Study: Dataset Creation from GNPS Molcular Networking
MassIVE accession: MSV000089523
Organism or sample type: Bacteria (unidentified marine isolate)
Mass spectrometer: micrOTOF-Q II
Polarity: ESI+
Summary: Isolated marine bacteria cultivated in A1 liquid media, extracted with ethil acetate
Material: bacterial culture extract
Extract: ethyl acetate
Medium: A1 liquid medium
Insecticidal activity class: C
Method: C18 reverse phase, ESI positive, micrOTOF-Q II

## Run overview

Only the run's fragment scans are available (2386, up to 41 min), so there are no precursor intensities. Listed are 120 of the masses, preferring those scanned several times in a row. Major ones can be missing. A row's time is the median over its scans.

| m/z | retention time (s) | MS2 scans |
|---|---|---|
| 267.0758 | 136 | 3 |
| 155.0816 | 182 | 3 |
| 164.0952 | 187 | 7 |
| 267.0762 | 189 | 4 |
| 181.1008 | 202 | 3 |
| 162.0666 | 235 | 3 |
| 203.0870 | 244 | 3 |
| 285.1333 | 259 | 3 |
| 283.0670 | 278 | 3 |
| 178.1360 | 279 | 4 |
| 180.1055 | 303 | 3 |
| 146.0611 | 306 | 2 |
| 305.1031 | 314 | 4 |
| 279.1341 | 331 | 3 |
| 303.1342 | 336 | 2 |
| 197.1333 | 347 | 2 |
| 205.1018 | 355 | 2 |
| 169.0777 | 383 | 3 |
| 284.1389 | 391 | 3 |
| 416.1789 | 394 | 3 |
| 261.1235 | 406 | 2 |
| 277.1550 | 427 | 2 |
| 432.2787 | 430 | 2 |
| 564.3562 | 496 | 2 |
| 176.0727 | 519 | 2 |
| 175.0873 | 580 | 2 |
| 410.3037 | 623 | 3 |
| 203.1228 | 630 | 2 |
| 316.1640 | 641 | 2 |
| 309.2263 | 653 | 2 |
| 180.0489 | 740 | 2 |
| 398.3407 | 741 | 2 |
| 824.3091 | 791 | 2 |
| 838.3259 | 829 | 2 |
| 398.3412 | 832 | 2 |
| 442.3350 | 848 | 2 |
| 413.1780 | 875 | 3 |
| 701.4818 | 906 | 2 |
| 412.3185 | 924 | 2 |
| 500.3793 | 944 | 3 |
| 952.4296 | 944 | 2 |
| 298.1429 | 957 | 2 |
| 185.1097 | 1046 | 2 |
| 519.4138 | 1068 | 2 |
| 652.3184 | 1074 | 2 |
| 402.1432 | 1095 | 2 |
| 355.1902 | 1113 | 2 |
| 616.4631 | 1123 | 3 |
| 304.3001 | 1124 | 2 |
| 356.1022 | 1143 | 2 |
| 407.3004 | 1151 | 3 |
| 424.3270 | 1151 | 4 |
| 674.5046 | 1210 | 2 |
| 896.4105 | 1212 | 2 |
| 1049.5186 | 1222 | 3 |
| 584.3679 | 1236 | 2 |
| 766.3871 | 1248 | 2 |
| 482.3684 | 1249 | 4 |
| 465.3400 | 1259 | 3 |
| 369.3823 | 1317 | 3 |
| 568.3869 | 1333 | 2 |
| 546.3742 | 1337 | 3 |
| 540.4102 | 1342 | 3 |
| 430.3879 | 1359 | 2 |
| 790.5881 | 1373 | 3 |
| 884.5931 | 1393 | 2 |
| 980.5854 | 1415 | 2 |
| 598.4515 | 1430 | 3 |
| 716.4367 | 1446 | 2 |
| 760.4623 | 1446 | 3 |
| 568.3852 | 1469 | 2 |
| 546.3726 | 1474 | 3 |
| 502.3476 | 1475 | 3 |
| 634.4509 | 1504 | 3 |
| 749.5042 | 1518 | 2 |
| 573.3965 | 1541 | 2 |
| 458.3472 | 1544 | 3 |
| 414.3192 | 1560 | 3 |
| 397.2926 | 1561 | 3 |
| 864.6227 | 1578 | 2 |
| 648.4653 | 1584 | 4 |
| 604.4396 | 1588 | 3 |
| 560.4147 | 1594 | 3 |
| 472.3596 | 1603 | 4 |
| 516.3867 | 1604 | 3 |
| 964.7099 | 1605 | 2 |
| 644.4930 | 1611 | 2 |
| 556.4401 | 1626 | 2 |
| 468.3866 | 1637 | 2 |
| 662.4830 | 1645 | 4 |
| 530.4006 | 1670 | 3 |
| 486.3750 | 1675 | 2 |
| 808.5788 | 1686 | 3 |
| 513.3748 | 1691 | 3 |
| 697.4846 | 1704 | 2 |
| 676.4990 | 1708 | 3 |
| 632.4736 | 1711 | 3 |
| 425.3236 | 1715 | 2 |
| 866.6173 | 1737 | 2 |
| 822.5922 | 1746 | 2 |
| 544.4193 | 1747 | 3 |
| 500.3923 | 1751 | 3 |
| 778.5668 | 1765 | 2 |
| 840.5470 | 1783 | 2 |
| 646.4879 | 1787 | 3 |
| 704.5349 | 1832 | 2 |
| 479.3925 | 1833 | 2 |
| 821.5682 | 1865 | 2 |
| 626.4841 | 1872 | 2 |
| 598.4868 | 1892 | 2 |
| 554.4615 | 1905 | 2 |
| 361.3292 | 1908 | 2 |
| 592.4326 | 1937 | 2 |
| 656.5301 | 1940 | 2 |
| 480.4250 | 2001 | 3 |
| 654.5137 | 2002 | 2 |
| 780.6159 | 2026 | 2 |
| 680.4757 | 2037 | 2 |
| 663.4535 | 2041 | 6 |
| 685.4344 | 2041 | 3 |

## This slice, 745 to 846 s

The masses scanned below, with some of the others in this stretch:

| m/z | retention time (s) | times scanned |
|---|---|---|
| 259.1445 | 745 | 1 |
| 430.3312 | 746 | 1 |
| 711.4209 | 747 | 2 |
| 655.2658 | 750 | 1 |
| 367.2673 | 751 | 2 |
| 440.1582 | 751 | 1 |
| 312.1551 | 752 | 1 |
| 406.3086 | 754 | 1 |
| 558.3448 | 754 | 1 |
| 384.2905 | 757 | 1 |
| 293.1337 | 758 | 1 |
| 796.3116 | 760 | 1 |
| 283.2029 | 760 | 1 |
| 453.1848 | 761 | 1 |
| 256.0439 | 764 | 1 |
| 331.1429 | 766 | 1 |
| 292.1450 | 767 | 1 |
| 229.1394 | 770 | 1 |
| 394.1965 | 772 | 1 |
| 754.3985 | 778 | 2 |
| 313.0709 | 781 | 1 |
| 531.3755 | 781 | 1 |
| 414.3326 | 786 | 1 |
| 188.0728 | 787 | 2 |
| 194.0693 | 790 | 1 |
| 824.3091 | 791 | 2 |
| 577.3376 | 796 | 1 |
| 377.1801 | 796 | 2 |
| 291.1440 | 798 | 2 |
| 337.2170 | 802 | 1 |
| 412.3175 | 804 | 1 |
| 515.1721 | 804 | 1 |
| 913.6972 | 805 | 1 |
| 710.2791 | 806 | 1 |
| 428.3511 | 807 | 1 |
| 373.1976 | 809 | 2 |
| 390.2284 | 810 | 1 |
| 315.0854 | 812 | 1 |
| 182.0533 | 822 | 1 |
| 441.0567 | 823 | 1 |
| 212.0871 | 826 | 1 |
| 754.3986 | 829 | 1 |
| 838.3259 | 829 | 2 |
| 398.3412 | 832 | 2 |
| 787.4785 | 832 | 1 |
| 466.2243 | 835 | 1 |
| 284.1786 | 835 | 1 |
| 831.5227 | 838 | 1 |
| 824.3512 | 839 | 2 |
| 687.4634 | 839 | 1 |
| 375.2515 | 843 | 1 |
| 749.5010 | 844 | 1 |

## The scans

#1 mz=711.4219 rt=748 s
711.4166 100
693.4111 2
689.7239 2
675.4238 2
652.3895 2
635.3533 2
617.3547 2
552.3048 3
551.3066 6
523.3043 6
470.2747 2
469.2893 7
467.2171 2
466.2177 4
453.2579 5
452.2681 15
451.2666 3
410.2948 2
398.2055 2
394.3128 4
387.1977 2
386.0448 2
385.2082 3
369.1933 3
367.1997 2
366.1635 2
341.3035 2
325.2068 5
Tentative formulas, best first: C40H59N2O9+, score 0.15. Precursor loses H2O to 693.4111.

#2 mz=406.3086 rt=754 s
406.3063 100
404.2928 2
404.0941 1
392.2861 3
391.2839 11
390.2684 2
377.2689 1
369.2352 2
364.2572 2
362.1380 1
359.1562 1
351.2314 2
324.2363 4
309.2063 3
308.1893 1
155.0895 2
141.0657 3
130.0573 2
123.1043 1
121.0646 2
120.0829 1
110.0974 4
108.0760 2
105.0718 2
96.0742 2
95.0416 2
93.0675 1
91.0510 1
Precursor loses C3H6 to 364.2572. Fragments with one fitting formula: 110.0974 C7H12N+.

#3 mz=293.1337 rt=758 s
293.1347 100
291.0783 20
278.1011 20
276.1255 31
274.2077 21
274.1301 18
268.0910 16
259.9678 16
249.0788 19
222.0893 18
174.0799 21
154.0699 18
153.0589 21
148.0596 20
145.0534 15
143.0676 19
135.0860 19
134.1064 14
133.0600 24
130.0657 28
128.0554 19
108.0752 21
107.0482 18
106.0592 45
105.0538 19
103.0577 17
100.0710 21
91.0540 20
Fragments with one fitting formula: 105.0538 C4H9O3+.

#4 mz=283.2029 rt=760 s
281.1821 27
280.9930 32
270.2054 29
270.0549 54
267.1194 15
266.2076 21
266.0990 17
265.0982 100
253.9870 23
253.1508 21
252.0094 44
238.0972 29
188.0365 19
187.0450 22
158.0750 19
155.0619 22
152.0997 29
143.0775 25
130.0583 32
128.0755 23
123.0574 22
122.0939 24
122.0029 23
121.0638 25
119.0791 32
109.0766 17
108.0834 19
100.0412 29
Fragments with one fitting formula: 109.0766 C6H9N2+.

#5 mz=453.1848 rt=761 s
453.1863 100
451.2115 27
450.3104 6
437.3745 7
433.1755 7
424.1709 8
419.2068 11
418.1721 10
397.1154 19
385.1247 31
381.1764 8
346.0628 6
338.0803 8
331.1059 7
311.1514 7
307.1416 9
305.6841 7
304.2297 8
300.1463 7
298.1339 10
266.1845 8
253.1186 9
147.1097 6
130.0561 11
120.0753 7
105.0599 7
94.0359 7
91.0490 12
Precursor loses HF to 433.1755.

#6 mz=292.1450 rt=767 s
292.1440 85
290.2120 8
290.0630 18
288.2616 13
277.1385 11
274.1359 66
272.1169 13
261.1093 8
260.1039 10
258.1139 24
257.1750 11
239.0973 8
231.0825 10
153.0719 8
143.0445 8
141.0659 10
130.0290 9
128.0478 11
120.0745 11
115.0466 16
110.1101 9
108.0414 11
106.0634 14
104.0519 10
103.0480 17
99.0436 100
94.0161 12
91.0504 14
Ion formula C18H18N3O+; adduct and structure open. A better scan would help confirm this.

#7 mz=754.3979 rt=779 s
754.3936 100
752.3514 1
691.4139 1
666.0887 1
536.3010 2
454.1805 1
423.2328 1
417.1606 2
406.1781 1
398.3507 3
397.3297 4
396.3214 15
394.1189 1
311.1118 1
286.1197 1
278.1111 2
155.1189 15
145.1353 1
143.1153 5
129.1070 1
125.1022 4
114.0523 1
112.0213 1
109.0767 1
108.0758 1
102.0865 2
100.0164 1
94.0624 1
Fragments with one fitting formula: 155.1189 C8H15N2O+, 109.0767 C6H9N2+.

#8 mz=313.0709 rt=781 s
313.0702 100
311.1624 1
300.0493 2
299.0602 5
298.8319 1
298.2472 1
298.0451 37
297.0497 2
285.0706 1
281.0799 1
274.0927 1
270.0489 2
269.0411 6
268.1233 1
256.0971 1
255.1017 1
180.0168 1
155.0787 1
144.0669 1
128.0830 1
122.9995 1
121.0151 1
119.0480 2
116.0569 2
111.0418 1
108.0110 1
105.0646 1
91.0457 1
Ion C17H13O6+, likely [M+H]+ of C17H12O6; structure open.
Peaks:
119.0480 C8H7O+
269.0411 C15H9O5+ (loss of C2H4O)
313.0702 precursor

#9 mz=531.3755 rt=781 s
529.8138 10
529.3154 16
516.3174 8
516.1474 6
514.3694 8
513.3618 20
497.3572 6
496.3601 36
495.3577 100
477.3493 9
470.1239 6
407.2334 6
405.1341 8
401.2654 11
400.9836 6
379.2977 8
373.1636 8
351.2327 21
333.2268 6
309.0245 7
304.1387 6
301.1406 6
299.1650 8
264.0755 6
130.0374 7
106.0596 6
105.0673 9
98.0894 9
Tentative formulas, best first: C26H51N4O7+, score 0.12. Precursor loses H2O to 513.3618.

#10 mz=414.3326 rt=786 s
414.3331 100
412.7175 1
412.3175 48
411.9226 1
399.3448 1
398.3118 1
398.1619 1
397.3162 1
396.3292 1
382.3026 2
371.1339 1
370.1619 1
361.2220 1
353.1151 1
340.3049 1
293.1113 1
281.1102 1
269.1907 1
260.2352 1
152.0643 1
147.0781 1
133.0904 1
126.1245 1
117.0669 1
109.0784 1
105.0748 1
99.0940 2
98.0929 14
Ion formula C27H44NO2+; adduct and structure open.

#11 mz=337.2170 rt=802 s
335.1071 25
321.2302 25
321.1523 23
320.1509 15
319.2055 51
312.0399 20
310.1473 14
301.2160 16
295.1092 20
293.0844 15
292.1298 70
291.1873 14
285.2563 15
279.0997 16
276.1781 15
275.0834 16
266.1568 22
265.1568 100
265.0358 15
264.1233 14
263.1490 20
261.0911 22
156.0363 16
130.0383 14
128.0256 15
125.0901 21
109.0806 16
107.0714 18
Tentative composition C23H29O2+. Much of the strong signal is not assigned to this ion.

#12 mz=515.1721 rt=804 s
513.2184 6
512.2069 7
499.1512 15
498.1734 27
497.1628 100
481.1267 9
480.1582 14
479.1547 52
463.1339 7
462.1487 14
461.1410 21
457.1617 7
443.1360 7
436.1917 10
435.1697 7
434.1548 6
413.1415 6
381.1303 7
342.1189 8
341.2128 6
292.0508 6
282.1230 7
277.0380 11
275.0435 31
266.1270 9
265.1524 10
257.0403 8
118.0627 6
Precursor loses H2O to 497.1628, 3 H2O to 461.1410.

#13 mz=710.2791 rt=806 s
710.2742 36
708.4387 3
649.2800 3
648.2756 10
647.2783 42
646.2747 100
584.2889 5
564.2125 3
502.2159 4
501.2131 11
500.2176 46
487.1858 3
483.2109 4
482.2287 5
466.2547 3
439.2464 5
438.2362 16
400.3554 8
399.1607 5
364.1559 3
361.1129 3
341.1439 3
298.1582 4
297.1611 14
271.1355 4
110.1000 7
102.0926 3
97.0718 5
Tentative formulas, best first: C37H44NO13+, score 0.18; C30H48NO18+, score 0.12.

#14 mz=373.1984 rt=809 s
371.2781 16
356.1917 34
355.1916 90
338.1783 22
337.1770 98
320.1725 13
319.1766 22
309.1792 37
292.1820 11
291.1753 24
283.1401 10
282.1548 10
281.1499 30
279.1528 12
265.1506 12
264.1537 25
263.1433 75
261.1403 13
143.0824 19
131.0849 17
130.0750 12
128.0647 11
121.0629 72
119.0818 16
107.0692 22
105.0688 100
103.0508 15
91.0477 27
Precursor loses 2 H2O to 337.1770, CH2O2 + H2O to 309.1792. Fragments with one fitting formula: 107.0692 C4H11O3+.

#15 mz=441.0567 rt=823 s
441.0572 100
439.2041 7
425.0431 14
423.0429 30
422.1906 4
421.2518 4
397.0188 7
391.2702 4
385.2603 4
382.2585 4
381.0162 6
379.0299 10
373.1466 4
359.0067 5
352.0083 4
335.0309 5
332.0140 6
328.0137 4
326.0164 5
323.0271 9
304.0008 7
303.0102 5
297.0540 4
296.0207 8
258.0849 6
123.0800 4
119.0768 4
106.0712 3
C18H12ClF3N4O4, seen as [M+H]+; assigned to Delafloxacin, Nc1nc(-n2cc(C(=O)O)c(=O)c3cc(F)c(N4CC(O)C4)c(Cl)c32)c(F)cc1F.
Possible structures for C18H12ClF3N4O4 [M+H]+ (probability):
Delafloxacin, Nc1nc(-n2cc(C(=O)O)c(=O)c3cc(F)c(N4CC(O)C4)c(Cl)c32)c(F)cc1F: 100%
not listed: 0%
Peaks:
379.0299 C17H10ClF2N2O4+ (loss of CH3FN2)
397.0188 C17H9ClF3N2O4+ (loss of CH4N2)
423.0429 C18H11ClF3N4O3+ (loss of H2O)
441.0572 precursor

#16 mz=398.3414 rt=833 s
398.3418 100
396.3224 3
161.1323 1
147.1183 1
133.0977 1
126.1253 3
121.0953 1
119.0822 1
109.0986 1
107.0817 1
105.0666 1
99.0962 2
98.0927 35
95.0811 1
Ion formula C27H44NO+; adduct and structure open.

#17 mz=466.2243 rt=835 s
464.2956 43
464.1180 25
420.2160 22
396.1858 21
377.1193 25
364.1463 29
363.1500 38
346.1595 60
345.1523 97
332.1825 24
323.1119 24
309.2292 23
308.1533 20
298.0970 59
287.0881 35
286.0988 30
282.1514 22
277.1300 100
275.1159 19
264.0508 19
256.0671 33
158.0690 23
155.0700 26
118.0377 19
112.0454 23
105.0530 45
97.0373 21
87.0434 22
Precursor loses CH2O2 to 420.2160. Fragments with one fitting formula: 105.0530 C4H9O3+, 87.0434 C4H7O2+.

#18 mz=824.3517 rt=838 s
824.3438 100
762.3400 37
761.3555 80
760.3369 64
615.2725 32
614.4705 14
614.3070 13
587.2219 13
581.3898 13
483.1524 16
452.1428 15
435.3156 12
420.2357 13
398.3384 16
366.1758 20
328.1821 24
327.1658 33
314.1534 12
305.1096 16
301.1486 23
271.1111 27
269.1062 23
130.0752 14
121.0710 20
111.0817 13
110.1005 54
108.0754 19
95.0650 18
Precursor loses CH2O2 + H2O to 760.3369. Fragments with one fitting formula: 111.0817 C7H11O+.

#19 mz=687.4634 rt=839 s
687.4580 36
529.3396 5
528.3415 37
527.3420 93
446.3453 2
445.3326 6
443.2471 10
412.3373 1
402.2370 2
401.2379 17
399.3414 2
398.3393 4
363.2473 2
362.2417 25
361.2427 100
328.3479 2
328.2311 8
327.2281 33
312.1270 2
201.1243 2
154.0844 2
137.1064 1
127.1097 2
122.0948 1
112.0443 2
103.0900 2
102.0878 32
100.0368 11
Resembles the [M+H]+ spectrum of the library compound (CC(=O)NCCCCCN(O)C(=O)CCC(=O)NCCCCCN(O)C(=O)CCC(=O)NCCCCCN(O)C(C)=O, m/z 603.3712); the precursor differs by +C6H12. (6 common, 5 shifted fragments) Formula C33H62N6O9, [M+H]+. Treat the relationship as a lead only.
Peaks:
402.2370 C17H32N5O6+
687.4580 precursor

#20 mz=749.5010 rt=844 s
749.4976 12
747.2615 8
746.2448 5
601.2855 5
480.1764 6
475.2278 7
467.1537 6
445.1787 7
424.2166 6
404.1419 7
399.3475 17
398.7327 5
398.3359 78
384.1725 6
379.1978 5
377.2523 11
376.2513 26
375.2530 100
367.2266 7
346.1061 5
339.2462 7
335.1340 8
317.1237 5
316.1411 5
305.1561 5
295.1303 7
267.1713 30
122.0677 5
Tentative composition C46H69O8+. This ion alone may not settle the call.
Peaks:
267.1713 C19H23O+
295.1303 C19H19O3+
305.1561 C14H25O7+
317.1237 C14H21O8+
375.2530 C23H35O4+
399.3475 C24H47O4+
445.1787 C24H29O8+
475.2278 C26H35O8+
749.4976 precursor

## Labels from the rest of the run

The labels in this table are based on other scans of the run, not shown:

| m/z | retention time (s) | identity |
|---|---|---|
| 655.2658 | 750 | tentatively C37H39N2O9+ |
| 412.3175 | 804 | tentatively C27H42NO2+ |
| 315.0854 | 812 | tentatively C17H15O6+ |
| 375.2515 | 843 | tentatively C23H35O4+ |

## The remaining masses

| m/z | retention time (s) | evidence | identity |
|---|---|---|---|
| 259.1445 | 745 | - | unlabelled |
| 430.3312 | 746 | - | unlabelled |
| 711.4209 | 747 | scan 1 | unlabelled |
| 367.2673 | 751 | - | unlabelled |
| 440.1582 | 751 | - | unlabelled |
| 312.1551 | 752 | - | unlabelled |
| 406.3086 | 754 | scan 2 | unlabelled |
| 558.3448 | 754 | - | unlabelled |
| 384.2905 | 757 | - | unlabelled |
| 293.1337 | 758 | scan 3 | unlabelled |
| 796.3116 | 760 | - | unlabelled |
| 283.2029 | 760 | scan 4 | unlabelled |
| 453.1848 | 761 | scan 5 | unlabelled |
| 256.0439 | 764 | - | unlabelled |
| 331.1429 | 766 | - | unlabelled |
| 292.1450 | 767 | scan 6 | probably C18H18N3O+ |
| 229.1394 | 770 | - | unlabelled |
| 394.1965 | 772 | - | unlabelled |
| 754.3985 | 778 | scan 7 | unlabelled |
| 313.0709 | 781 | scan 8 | probably C17H12O6 [M+H]+ |
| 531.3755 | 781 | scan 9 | unlabelled |
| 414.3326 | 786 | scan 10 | probably C27H44NO2+ |
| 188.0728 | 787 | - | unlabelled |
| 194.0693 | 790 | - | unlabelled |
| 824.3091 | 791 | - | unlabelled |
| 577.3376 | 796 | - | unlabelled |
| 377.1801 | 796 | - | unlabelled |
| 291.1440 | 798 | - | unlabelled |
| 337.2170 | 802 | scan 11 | tentatively C23H29O2+ (the spectrum may be mixed) |
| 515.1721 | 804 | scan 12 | unlabelled |
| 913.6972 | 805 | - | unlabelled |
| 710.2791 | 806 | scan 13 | unlabelled |
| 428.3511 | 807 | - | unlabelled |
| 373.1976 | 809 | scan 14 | unlabelled |
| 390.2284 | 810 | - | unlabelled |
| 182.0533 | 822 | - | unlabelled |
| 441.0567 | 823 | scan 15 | Delafloxacin, C18H12ClF3N4O4 [M+H]+ |
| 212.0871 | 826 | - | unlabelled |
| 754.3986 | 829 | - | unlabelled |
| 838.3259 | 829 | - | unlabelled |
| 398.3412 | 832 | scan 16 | probably C27H44NO+ |
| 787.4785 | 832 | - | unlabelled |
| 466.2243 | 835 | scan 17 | unlabelled |
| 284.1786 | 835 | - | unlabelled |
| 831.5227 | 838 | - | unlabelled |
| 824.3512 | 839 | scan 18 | unlabelled |
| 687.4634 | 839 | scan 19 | probably C33H62N6O9 [M+H]+ |
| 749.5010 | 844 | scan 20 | tentatively C46H69O8+ |